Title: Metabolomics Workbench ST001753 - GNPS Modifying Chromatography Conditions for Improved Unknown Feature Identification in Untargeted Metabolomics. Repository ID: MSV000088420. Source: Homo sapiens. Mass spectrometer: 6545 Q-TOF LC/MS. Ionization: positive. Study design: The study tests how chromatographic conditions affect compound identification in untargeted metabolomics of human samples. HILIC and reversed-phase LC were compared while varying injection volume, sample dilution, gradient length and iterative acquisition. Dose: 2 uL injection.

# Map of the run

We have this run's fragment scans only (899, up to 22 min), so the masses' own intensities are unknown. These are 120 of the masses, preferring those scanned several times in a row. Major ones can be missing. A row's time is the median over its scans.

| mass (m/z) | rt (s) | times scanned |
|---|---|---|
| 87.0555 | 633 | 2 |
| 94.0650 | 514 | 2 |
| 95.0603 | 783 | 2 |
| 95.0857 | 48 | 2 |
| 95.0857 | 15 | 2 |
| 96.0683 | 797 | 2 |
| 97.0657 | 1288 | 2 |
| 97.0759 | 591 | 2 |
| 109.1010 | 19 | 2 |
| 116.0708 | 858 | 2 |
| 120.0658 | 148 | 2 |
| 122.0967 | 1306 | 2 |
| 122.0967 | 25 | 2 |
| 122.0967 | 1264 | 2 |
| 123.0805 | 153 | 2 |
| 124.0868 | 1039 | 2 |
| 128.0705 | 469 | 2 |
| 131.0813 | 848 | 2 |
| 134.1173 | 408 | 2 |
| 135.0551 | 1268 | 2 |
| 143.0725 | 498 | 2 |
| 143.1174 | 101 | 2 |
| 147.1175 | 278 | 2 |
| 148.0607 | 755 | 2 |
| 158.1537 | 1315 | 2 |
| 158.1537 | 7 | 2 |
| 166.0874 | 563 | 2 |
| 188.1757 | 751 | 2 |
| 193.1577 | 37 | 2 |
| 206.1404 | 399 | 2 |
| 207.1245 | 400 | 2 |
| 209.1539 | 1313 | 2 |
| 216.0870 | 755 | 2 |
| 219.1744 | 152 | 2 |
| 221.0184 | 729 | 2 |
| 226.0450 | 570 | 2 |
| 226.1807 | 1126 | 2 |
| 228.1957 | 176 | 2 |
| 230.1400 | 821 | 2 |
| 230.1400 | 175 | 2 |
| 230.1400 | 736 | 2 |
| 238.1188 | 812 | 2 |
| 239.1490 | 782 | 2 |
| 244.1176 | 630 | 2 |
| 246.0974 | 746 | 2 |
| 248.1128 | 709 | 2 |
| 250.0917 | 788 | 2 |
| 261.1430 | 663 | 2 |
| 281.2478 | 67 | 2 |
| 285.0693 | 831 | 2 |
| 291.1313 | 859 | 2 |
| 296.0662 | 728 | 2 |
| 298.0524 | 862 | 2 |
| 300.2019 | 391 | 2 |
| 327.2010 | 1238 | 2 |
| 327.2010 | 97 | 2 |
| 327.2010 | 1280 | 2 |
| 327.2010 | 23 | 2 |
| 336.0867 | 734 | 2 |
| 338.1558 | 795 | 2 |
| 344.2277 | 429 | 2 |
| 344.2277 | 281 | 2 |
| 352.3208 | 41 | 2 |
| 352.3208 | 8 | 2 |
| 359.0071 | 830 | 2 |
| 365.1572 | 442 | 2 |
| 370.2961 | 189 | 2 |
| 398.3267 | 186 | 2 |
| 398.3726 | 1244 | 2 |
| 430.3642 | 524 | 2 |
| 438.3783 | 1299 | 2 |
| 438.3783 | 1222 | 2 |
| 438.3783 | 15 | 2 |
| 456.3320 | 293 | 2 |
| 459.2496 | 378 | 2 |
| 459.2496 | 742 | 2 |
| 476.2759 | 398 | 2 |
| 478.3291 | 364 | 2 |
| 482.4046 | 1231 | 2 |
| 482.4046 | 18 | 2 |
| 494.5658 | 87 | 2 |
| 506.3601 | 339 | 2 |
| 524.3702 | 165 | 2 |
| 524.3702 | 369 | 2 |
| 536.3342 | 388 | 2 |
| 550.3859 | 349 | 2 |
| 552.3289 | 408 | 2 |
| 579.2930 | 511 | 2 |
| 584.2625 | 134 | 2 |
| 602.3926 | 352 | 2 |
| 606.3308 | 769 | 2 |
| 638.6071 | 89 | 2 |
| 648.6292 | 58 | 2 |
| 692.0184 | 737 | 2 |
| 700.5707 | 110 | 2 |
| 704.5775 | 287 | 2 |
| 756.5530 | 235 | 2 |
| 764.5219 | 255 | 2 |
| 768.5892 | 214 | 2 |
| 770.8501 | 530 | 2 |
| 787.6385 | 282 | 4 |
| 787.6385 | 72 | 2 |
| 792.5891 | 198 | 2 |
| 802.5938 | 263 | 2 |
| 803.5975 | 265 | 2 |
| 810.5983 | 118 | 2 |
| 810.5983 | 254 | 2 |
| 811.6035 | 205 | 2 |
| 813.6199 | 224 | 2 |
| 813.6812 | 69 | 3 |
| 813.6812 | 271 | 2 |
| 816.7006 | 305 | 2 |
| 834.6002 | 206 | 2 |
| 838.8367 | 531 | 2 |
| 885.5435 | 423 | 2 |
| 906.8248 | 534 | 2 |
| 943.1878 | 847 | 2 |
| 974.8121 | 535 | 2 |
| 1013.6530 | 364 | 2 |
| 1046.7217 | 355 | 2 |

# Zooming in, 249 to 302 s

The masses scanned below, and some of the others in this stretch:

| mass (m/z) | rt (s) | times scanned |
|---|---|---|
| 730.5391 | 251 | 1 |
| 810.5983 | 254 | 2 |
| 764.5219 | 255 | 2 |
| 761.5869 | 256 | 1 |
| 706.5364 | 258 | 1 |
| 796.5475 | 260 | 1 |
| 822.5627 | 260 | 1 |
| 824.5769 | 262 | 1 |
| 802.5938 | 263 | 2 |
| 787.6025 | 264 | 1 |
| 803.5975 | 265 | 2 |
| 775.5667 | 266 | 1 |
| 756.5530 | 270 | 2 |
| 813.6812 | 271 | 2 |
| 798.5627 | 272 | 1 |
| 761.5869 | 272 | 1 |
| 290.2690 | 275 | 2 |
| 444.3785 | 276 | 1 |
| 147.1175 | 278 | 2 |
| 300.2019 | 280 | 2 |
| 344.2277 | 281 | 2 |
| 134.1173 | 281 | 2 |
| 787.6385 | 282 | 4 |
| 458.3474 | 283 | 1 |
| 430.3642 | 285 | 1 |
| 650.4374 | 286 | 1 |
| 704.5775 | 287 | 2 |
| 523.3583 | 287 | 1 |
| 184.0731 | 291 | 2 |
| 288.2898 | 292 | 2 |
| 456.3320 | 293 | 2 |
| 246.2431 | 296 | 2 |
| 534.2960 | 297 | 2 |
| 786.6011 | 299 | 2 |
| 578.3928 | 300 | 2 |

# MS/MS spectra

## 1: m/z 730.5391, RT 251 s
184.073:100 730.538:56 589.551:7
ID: Lipid: PC 32:2 (C40H76NO8P, [M+H]+).

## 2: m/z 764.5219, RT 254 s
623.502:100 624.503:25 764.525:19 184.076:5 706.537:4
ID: [M+H]+ of PE 38:6, C43H74NO8P (rule-based lipid annotation). Sum composition; the individual chains are not resolved.

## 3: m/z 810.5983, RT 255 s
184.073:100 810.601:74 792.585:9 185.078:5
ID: Fragments are those of a phosphatidylcholine. Mass fits PC 38:4, C46H84NO8P, as [M+H]+.

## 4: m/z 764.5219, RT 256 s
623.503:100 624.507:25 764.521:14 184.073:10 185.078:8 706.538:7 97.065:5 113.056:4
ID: The ion is C43H75NO8P+. (p = 0.99) Class: Glycerophospholipids.

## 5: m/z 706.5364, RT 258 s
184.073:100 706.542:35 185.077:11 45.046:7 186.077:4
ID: Lipid: PC 30:0 (C38H76NO8P, [M+H]+).

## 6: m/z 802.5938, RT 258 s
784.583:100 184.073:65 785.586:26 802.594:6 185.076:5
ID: Mass differences fit H2O to 784.583. Ion C44H85NO9P+, likely [M+H]+ of C44H84NO9P; structure open. (p = 0.80)

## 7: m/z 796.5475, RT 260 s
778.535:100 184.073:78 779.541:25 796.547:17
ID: Mass differences fit H2O to 778.535. Probably PC 36:5;O, C44H78NO9P, as [M+H]+. (p = 0.87)

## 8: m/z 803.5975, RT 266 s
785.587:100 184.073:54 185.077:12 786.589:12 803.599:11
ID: Mass differences fit H2O to 785.587. Ion formula probably C44H85NO9P+. What was isolated is the M+1 isotope of that ion.

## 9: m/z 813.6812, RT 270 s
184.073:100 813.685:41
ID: Lipid SM 42:2;O2 (C47H93N2O6P, [M+H]+); chains and positions are not fixed. (p = 0.95)

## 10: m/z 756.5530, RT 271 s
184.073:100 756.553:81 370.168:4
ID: PC 34:3, C42H78NO8P, [M+H]+; phosphatidylcholine by its class-specific fragments. Sum composition; the individual chains are not resolved.

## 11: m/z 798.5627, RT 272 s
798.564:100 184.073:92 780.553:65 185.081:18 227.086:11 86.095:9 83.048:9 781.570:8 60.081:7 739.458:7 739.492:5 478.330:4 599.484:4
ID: Mass differences fit H2O to 780.553. Probably PC 36:4;O, C44H80NO9P, as [M+H]+. (p = 0.89)

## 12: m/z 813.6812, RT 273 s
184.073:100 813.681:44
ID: [M+H]+ of SM 42:2;O2, C47H93N2O6P (rule-based lipid annotation).

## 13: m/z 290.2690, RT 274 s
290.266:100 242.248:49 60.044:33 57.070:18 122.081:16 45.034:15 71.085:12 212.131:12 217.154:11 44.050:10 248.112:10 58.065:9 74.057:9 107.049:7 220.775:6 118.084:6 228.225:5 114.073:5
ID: Fragments with one fitting formula: 122.081 C4H12NO3+, 60.044 C2H6NO+, 58.065 C3H8N+, 57.070 C4H9+. Formula candidates: C16H36NO3+, score 0.77. Top candidate: [M+H]+ of C16H35NO3.

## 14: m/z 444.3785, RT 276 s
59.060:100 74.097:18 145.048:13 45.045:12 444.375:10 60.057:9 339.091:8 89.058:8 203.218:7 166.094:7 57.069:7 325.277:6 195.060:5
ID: Fragments with one fitting formula: 74.097 C4H12N+, 59.060 C2H7N2+. Formula candidates: C24H50N3O4+, score 0.45.

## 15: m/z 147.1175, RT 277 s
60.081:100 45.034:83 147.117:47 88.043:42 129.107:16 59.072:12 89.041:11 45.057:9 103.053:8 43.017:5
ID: Mass differences fit H2O to 129.107, C3H9N to 88.043.

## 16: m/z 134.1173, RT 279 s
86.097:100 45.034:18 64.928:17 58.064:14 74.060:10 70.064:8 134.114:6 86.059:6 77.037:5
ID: Ion C6H16NO2+, likely [M+H]+ of C6H15NO2; structure open. (p = 0.90)

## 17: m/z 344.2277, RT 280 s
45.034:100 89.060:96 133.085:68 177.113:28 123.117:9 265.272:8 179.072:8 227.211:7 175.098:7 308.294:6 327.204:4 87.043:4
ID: Likely heptaethylene glycol, OCCOCCOCCOCCOCCOCCOCCO or a close isomer (C14H30O8, [M+NH4]+). (p = 0.86).
Chance of each structure for C14H30O8 [M+NH4]+:
- heptaethylene glycol, OCCOCCOCCOCCOCCOCCOCCO (44%)
- none of these (56%)

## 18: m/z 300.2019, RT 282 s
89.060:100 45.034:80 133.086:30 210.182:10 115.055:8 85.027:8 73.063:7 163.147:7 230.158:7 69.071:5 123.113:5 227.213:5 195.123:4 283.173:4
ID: Likely Hexaethylene glycol, OCCOCCOCCOCCOCCOCCO or a close isomer (C12H26O7, [M+NH4]+). (p = 0.82).
Chance of each structure for C12H26O7 [M+NH4]+:
- Hexaethylene glycol, OCCOCCOCCOCCOCCOCCO (44%)
- none of these (56%)

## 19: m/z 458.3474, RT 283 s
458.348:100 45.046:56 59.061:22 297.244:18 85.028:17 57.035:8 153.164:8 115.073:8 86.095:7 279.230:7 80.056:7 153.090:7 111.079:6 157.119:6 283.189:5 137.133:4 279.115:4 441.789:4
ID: Ion formula probably C25H48NO6+. This spectrum alone may not be enough to confirm it.

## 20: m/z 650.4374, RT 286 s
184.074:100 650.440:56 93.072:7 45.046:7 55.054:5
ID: Probably PC 25:1;O, C33H64NO9P, as [M+H]+. (p = 0.81)

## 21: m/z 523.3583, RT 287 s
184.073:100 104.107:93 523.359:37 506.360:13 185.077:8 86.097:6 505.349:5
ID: Ion formula probably C26H53NO7P+. What was isolated is the M+1 isotope of that ion. (p = 0.58)

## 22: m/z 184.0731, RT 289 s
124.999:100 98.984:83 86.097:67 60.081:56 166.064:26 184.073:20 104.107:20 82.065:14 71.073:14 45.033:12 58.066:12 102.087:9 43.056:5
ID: The ion is C5H15NO4P+. (p = 1.00)

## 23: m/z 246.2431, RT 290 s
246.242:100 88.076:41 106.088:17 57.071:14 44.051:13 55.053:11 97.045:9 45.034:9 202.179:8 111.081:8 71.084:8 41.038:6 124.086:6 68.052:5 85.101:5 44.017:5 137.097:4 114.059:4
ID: Ion formula probably C14H32NO2+. (p = 0.76)

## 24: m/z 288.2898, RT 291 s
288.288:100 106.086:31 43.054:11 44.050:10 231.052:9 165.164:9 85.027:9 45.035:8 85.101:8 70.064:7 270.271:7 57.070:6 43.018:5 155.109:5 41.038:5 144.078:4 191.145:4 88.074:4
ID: The ion is C17H38NO2+. (p = 0.98).
Chance of each structure for C17H34O2 [M+NH4]+:
- Methyl hexadecanoate, CCCCCCCCCCCCCCCC(=O)OC (26%)
- FA 17:0, CCCCCCCCCCCCCCCCC(=O)O (6%)
- none of these (68%)

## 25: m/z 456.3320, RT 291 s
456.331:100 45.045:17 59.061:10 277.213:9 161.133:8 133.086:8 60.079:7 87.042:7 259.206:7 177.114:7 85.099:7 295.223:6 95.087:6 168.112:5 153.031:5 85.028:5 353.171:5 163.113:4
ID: Fragments with one fitting formula: 161.133 C12H17+, 133.086 C6H13O3+. Possible markers: 133.086 (polyethylene glycol unit).

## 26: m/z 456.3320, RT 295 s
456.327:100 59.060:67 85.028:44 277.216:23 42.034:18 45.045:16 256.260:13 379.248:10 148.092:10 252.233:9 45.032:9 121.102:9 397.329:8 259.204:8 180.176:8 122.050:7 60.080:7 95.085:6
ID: Level 3: CAR 18:2;O2 | C25H45NO6 | [M+H]+. The places of the oxygens and of any double bond are not determined.

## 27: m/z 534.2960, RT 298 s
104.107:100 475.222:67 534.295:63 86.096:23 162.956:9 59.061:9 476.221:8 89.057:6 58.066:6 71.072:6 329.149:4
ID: Mass differences fit C3H9N to 475.222. Probably LPC 16:0, C24H50NO7P, as [M+K]+. (p = 0.81)

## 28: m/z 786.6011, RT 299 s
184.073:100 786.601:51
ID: Fragments are those of a phosphatidylcholine. Mass fits PC 36:2, C44H84NO8P, as [M+H]+.

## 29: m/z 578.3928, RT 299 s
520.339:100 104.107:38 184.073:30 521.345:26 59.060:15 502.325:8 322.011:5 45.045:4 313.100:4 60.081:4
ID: Fragments with one fitting formula: 104.107 C5H14NO+, 59.060 C2H7N2+. Possible markers: 104.107 (choline).

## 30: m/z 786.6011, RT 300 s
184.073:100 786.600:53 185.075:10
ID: Level 3: PC 36:2 | C44H84NO8P | [M+H]+.

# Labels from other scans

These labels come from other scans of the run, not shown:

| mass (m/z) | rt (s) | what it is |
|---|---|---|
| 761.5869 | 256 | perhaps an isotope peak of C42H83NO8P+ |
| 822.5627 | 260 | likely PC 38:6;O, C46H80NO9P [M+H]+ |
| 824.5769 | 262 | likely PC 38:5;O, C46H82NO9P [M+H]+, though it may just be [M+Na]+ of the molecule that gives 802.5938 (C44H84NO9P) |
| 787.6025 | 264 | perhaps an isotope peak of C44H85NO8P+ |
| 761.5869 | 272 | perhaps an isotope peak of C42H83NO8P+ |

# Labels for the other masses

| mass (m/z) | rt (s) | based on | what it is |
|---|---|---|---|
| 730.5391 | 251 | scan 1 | PC 32:2, C40H76NO8P [M+H]+ |
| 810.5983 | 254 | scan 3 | PC 38:4, C46H84NO8P [M+H]+ |
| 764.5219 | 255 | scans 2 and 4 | PE 38:6, C43H74NO8P [M+H]+ |
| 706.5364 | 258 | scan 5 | PC 30:0, C38H76NO8P [M+H]+ |
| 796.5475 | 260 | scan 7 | likely PC 36:5;O, C44H78NO9P [M+H]+ |
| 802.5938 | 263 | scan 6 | probably C44H84NO9P [M+H]+ |
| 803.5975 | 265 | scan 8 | perhaps an isotope peak of C44H85NO9P+ |
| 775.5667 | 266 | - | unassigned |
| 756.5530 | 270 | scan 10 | PC 34:3, C42H78NO8P [M+H]+ |
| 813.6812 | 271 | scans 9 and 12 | SM 42:2;O2, C47H93N2O6P [M+H]+ |
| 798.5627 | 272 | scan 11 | likely PC 36:4;O, C44H80NO9P [M+H]+ |
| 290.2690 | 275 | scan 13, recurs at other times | unassigned (perhaps background, or a peak's tail) |
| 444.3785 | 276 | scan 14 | unassigned |
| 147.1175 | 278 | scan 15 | unassigned |
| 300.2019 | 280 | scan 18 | likely Hexaethylene glycol or an isomer, C12H26O7 [M+NH4]+, usually a lab contaminant |
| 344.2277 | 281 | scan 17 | likely heptaethylene glycol or an isomer, C14H30O8 [M+NH4]+, usually a lab contaminant |
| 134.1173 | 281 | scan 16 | probably C6H15NO2 [M+H]+ |
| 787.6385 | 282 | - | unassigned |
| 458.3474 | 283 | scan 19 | tentatively C25H48NO6+ |
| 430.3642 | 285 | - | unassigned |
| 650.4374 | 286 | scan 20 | likely PC 25:1;O, C33H64NO9P [M+H]+ |
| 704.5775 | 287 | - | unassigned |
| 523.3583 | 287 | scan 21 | perhaps an isotope peak of C26H53NO7P+ |
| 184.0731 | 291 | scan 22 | C5H15NO4P+ |
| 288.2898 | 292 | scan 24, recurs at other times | C17H38NO2+ (perhaps background, or a peak's tail) |
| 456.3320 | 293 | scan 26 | CAR 18:2;O2, C25H45NO6 [M+H]+ |
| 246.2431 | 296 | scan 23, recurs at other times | tentatively C14H32NO2+ (perhaps background, or a peak's tail) |
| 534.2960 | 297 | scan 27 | likely LPC 16:0, C24H50NO7P [M+K]+ |
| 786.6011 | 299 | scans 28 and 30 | PC 36:2, C44H84NO8P [M+H]+ |
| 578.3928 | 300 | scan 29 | unassigned |